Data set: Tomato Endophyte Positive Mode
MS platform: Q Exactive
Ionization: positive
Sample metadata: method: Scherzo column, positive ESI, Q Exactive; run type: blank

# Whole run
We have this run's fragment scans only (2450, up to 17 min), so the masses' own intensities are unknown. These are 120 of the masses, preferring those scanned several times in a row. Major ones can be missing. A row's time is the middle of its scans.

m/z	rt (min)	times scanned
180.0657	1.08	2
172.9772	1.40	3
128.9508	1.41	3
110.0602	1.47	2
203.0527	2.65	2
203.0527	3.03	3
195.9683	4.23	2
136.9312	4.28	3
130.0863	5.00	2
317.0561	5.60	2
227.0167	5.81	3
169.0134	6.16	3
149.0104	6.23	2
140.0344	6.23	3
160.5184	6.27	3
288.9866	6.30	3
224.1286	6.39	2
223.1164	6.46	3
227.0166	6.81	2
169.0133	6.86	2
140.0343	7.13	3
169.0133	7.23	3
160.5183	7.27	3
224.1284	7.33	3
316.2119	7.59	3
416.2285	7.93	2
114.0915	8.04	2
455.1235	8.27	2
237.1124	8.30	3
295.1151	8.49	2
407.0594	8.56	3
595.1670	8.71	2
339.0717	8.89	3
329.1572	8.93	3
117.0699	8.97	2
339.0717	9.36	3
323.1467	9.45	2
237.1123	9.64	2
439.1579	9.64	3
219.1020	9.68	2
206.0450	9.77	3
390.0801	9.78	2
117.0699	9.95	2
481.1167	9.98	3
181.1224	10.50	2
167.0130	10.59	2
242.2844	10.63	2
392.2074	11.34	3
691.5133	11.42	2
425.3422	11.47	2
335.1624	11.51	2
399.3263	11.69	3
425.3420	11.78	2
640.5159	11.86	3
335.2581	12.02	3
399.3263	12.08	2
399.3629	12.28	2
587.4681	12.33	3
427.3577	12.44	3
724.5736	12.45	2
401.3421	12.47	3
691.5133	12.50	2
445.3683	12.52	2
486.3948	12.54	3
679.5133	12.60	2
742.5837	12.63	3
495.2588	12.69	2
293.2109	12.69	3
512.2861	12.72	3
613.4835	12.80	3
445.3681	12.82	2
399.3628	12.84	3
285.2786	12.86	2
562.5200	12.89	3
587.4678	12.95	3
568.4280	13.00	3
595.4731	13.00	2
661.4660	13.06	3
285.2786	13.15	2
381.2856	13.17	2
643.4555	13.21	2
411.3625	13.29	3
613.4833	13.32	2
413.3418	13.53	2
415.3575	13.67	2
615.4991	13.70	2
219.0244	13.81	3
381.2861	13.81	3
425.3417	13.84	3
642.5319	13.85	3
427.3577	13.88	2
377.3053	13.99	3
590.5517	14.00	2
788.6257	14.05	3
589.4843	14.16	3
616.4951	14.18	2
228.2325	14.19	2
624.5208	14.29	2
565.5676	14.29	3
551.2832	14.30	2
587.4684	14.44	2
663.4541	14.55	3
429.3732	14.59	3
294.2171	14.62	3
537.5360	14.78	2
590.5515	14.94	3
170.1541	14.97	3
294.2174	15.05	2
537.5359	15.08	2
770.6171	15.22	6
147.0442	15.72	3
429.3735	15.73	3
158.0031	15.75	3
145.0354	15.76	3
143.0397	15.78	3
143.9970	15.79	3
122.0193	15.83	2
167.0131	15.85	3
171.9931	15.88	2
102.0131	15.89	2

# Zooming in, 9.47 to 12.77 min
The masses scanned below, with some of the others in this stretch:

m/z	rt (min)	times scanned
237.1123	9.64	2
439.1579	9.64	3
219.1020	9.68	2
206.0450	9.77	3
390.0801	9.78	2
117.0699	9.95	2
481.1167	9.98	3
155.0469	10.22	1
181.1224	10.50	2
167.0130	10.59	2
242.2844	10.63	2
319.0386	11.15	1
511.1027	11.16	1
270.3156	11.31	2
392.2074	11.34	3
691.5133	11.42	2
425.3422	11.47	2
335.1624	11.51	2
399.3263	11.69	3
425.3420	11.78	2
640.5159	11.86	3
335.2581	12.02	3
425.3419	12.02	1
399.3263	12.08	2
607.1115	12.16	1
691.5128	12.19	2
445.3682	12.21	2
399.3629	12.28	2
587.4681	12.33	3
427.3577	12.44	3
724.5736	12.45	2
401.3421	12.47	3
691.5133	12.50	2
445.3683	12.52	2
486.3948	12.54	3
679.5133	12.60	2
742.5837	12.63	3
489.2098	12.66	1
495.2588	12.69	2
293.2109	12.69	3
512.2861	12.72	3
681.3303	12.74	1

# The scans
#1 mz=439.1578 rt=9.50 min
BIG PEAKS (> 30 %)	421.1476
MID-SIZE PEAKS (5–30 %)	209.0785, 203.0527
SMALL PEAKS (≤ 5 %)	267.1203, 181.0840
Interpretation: Best ion formula, uncertain: C19H28NaO10+.
Annotated peaks: 203.0527 C6H12NaO6+; 209.0785 C9H14NaO4+; 421.1476 C19H26NaO9+ (H2O lost)

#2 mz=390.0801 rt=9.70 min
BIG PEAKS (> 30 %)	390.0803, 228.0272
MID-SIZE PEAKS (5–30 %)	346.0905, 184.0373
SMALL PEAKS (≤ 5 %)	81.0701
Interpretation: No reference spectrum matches. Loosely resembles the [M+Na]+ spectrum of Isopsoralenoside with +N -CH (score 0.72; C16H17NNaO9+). Candidate ion formulas, none certain: C11H21NO12P+, score 0.48; C16H17NNaO9+, score 0.39. Neutral losses: CO2 to 346.0905, C6H10O5 to 228.0272.

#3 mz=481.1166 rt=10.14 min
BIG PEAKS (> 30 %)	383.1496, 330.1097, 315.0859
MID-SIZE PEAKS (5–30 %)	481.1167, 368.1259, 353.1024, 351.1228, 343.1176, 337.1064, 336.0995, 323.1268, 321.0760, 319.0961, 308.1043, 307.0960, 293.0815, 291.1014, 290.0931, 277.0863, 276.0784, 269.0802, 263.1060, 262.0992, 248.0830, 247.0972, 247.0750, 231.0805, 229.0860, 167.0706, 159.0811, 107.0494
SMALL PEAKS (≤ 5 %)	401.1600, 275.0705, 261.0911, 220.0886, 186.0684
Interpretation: Reads as metal adduct ion.

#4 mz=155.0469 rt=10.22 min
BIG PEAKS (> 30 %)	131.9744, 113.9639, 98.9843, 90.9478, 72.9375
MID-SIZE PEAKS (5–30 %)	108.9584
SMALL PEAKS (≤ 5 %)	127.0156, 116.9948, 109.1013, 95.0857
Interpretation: Best ion formula, uncertain: C4H12O4P+. Much of the strong signal is not assigned to this ion.

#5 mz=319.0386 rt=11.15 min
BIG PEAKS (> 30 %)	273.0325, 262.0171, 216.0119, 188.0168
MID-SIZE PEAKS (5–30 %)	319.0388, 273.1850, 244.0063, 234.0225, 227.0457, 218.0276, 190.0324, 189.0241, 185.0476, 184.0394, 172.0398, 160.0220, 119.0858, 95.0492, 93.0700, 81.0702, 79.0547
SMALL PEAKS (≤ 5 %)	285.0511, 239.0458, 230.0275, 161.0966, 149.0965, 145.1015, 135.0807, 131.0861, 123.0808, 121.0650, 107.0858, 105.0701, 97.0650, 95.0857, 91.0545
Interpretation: Ion C14H11N2O5S+, likely [M+H]+ of C14H10N2O5S; structure open. Class: Carboxylic acids and derivatives.
Annotated peaks: 79.0547 C6H7+; 91.0545 C7H7+; 95.0492 C6H7O+; 160.0220 C9H6NS+ (C5H5NO5 lost); 172.0398 C10H6NO2+ (C4H5NO3S lost); 184.0394 C11H6NO2+ (C3H5NO3S lost); 185.0476 C11H7NO2+•; 188.0168 C10H6NOS+ (C4H5NO4 lost); 189.0241 C10H7NOS+•; 190.0324 C10H8NOS+ (C4H3NO4 lost); 216.0119 C11H6NO2S+ (C3H5NO3 lost); 218.0276 C11H8NO2S+ (C3H3NO3 lost); 227.0457 C12H7N2O3+ (C2H4O2S lost); 230.0275 C12H8NO2S+ (C2H3NO3 lost); 234.0225 C11H8NO3S+ (C3H3NO2 lost); 262.0171 C12H8NO4S+ (C2H3NO lost); 273.0325 C13H9N2O3S+ (CH2O2 lost); 319.0388 C14H11N2O5S+ precursor

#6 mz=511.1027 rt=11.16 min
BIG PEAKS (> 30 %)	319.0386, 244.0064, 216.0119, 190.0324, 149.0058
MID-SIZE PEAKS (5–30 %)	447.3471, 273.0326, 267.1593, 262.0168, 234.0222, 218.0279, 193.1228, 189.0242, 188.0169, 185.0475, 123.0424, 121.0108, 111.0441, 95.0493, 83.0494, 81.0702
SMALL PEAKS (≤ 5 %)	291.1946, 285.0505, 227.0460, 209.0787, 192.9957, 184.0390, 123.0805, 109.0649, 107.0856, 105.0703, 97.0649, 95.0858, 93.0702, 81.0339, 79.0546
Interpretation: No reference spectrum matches. No confident formula. By mass alone: 111.0441 C6H7O2+, 95.0493 C6H7O+, 83.0494 C5H7O+, 81.0702 C6H9+.

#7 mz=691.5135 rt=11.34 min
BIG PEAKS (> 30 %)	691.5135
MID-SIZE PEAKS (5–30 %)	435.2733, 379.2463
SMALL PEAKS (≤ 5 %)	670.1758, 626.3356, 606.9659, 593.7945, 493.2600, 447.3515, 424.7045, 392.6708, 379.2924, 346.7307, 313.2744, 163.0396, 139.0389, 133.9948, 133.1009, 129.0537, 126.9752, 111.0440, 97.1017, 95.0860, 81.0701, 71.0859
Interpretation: Ion C39H72NaO8+, likely [M+Na]+ of C39H72O8; structure open. Class: Fatty Acyls.
Annotated peaks: 71.0859 C5H11+; 81.0701 C6H9+; 95.0860 C7H11+; 313.2744 C19H37O3+; 379.2463 C20H36NaO5+; 435.2733 C23H40NaO6+; 691.5135 C39H72NaO8+ precursor
Candidates for C39H72O8 [M+Na]+, with the chance of each: CCCCCC(O)C=CC1C(O)CC(O)C1CCCCCCC(=O)OCC(O)COC(=O)CCCCCCCCCCCCC(C)C: 0.07; CCCCCCCCCCCCCCCC(=O)OCC(O)COC(=O)CCCCCCC1C(O)CC(O)C1C=CC(O)CCCCC: 0.04; none of these: 0.89

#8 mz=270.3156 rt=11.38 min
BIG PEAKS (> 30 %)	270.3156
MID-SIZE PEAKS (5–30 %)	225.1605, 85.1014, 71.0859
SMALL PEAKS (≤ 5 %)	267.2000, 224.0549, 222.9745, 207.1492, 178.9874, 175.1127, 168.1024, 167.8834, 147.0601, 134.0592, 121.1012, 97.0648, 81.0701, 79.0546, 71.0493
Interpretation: Composition C18H40N+; not identified further. Class: Organonitrogen compounds. This scan alone may not settle the call.
Annotated peaks: 71.0859 C5H11+ (C13H29N lost); 85.1014 C6H13+ (C12H27N lost); 270.3156 C18H40N+ precursor

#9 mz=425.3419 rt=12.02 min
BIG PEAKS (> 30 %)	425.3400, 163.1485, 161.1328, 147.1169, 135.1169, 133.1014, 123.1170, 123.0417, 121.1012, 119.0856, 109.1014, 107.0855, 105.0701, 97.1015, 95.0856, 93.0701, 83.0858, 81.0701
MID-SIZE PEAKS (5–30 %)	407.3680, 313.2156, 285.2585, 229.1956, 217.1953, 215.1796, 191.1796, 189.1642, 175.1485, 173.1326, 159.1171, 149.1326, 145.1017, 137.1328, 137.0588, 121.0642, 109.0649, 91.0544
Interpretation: Composition C29H45O2+; not identified further.
Annotated peaks: 81.0701 C6H9+; 83.0858 C6H11+; 91.0544 C7H7+; 93.0701 C7H9+; 95.0856 C7H11+; 97.1015 C7H13+; 105.0701 C8H9+; 107.0855 C8H11+; 109.0649 C7H9O+; 109.1014 C8H13+; 119.0856 C9H11+; 121.0642 C8H9O+; 121.1012 C9H13+; 123.1170 C9H15+; 133.1014 C10H13+; 135.1169 C10H15+; 137.1328 C10H17+; 145.1017 C11H13+; 147.1169 C11H15+; 149.1326 C11H17+; 159.1171 C12H15+; 161.1328 C12H17+; 163.1485 C12H19+; 173.1326 C13H17+; 175.1485 C13H19+; 189.1642 C14H21+; 191.1796 C14H23+; 215.1796 C16H23+; 217.1953 C16H25+; 229.1956 C17H25+ (C12H20O2 lost); 285.2585 C21H33+ (C8H12O2 lost); 313.2156 C21H29O2+ (C8H16 lost); 425.3400 C29H45O2+ precursor

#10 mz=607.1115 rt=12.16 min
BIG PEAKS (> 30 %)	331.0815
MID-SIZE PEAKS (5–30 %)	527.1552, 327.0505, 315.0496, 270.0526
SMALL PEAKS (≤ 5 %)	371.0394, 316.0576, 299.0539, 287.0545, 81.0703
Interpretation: Level 4: C27H26O14S | [M+H]+.
Annotated peaks: 315.0496 C16H11O7+; 327.0505 C17H11O7+; 331.0815 C17H15O7+; 527.1552 C27H27O11+ (SO3 lost)

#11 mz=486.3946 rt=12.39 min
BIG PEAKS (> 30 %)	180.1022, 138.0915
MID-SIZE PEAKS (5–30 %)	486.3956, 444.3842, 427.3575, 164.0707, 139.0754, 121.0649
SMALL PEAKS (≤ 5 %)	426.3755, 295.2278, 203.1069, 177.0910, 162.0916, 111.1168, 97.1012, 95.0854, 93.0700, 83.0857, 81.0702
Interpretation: Composition C31H52NO3+; not identified further.
Annotated peaks: 121.0649 C8H9O+; 138.0915 C8H12NO+; 139.0754 C8H11O2+; 164.0707 C9H10NO2+; 180.1022 C10H14NO2+; 427.3575 C29H47O2+ (C2H5NO lost); 444.3842 C29H50NO2+ (C2H2O lost); 486.3956 C31H52NO3+ precursor

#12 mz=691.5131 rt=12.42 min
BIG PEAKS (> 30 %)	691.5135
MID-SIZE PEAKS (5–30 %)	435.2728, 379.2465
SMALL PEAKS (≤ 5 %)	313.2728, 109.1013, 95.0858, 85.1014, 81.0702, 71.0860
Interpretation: Ion C39H72NaO8+, likely [M+Na]+ of C39H72O8; structure open.
Annotated peaks: 71.0860 C5H11+; 81.0702 C6H9+; 85.1014 C6H13+; 95.0858 C7H11+; 109.1013 C8H13+; 313.2728 C19H37O3+; 379.2465 C20H36NaO5+; 435.2728 C23H40NaO6+; 691.5135 C39H72NaO8+ precursor
Candidates for C39H72O8 [M+Na]+, with the chance of each: CCCCCC(O)C=CC1C(O)CC(O)C1CCCCCCC(=O)OCC(O)COC(=O)CCCCCCCCCCCCC(C)C: 0.07; CCCCCCCCCCCCCCCC(=O)OCC(O)COC(=O)CCCCCCC1C(O)CC(O)C1C=CC(O)CCCCC: 0.04; none of these: 0.89

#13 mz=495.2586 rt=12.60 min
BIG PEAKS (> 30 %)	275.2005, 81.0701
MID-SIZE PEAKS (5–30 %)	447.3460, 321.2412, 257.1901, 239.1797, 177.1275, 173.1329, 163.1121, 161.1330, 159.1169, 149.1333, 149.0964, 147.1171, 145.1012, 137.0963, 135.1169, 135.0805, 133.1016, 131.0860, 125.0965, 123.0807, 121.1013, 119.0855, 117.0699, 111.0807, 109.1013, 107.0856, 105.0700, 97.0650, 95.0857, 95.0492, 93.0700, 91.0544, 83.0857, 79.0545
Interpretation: Best ion formula, uncertain: C26H39O9+.
Annotated peaks: 79.0545 C6H7+; 81.0701 C6H9+; 83.0857 C6H11+; 91.0544 C7H7+; 93.0700 C7H9+; 95.0492 C6H7O+; 95.0857 C7H11+; 97.0650 C6H9O+; 105.0700 C8H9+; 107.0856 C8H11+; 109.1013 C8H13+; 111.0807 C7H11O+; 117.0699 C9H9+; 119.0855 C9H11+; 121.1013 C9H13+; 123.0807 C8H11O+; 125.0965 C8H13O+; 131.0860 C10H11+; 133.1016 C10H13+; 135.0805 C9H11O+; 135.1169 C10H15+; 137.0963 C9H13O+; 145.1012 C11H13+; 147.1171 C11H15+; 149.0964 C10H13O+; 149.1333 C11H17+; 159.1169 C12H15+; 161.1330 C12H17+; 163.1121 C11H15O+; 173.1329 C13H17+; 177.1275 C12H17O+; 239.1797 C18H23+; 257.1901 C18H25O+; 275.2005 C18H27O2+

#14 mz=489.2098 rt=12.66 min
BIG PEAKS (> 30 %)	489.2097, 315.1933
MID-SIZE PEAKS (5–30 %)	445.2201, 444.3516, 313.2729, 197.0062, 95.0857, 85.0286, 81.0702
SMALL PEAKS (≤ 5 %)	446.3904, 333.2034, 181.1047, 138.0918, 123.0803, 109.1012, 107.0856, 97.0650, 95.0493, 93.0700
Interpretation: Ion C24H34NaO9+, likely [M+Na]+ of C24H34O9; structure open.
Annotated peaks: 81.0702 C6H9+; 85.0286 C4H5O2+; 93.0700 C7H9+; 95.0493 C6H7O+; 95.0857 C7H11+; 107.0856 C8H11+; 109.1012 C8H13+; 197.0062 C6H6NaO6+; 315.1933 C18H28NaO3+ (C6H6O6 lost); 445.2201 C23H34NaO7+ (CO2 lost); 489.2097 C24H34NaO9+ precursor

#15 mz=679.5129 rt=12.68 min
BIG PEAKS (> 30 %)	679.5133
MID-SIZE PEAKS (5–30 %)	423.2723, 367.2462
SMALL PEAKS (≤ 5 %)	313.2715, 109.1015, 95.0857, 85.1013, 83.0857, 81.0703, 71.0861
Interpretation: Ion C38H72NaO8+, likely [M+Na]+ of C38H72O8; structure open.
Annotated peaks: 71.0861 C5H11+; 81.0703 C6H9+; 95.0857 C7H11+; 109.1015 C8H13+; 367.2462 C19H36NaO5+; 423.2723 C22H40NaO6+; 679.5133 C38H72NaO8+ precursor

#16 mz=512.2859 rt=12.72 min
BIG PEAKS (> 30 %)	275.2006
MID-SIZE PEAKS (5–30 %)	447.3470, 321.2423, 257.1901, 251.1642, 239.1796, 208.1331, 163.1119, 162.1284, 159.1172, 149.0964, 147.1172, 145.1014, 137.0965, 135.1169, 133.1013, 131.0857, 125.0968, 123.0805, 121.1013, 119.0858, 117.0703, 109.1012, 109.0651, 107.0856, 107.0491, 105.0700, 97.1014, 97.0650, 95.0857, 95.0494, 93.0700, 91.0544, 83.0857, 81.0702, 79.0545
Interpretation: Best ion formula, uncertain: C26H42NO9+. Another ion of the same compound would help confirm this.
Annotated peaks: 79.0545 C6H7+; 81.0702 C6H9+; 83.0857 C6H11+; 91.0544 C7H7+; 93.0700 C7H9+; 95.0494 C6H7O+; 95.0857 C7H11+; 97.0650 C6H9O+; 97.1014 C7H13+; 105.0700 C8H9+; 107.0491 C7H7O+; 107.0856 C8H11+; 109.0651 C7H9O+; 109.1012 C8H13+; 117.0703 C9H9+; 119.0858 C9H11+; 121.1013 C9H13+; 123.0805 C8H11O+; 125.0968 C8H13O+; 131.0857 C10H11+; 133.1013 C10H13+; 135.1169 C10H15+; 137.0965 C9H13O+; 145.1014 C11H13+; 147.1172 C11H15+; 149.0964 C10H13O+; 159.1172 C12H15+; 162.1284 C11H16N+; 163.1119 C11H15O+; 208.1331 C12H18NO2+; 239.1796 C18H23+; 251.1642 C15H23O3+; 257.1901 C18H25O+; 275.2006 C18H27O2+; 321.2423 C20H33O3+ (C6H9NO6 lost)

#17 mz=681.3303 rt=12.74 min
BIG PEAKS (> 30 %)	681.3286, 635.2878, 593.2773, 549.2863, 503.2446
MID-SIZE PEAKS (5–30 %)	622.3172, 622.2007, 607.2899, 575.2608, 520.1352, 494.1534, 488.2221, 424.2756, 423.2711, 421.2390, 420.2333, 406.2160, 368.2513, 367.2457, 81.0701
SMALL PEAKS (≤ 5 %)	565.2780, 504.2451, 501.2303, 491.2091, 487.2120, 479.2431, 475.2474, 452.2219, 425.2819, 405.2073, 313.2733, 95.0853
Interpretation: C37H42FN8O4+ fits the precursor's mass; [M+H]+ of C37H41FN8O4. Structure not assigned.
Annotated peaks: 81.0701 C6H9+; 368.2513 C23H31FN3+; 494.1534 C29H21FN3O4+ (C8H21N5 lost); 635.2878 C35H36FN8O3+ (C2H6O lost); 681.3286 C37H42FN8O4+ precursor

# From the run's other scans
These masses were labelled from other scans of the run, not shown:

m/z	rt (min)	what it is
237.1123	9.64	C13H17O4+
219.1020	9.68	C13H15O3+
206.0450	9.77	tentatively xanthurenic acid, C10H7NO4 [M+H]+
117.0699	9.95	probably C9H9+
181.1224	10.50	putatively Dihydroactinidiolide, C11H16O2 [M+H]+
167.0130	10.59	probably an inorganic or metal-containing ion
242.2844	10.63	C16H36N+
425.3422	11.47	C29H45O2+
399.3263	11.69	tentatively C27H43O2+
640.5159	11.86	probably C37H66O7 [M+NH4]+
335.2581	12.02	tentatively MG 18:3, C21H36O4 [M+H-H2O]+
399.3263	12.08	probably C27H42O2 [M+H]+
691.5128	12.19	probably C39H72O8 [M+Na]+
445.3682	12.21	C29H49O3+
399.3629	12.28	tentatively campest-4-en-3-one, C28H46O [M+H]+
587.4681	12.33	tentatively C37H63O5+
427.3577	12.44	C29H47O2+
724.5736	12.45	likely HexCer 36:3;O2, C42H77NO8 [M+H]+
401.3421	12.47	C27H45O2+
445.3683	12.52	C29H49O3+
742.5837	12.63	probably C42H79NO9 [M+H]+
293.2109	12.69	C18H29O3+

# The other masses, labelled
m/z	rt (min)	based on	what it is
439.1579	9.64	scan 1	tentatively C19H28NaO10+
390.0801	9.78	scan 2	unknown
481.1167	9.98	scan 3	probably a metal adduct ion
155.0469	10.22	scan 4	tentatively C4H12O4P+ (the spectrum may be mixed)
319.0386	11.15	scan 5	probably C14H10N2O5S [M+H]+
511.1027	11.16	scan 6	unknown
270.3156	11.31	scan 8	probably C18H40N+
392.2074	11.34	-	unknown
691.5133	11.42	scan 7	probably C39H72O8 [M+Na]+
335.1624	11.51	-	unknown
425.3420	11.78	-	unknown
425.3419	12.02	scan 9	C29H45O2+
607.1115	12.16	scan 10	probably C27H26O14S [M+H]+
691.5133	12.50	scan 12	probably C39H72O8 [M+Na]+
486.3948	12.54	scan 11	C31H52NO3+
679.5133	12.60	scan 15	probably C38H72O8 [M+Na]+
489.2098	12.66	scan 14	probably C24H34O9 [M+Na]+
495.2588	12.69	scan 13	tentatively C26H39O9+
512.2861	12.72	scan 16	tentatively C26H42NO9+
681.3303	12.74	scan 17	probably C37H41FN8O4 [M+H]+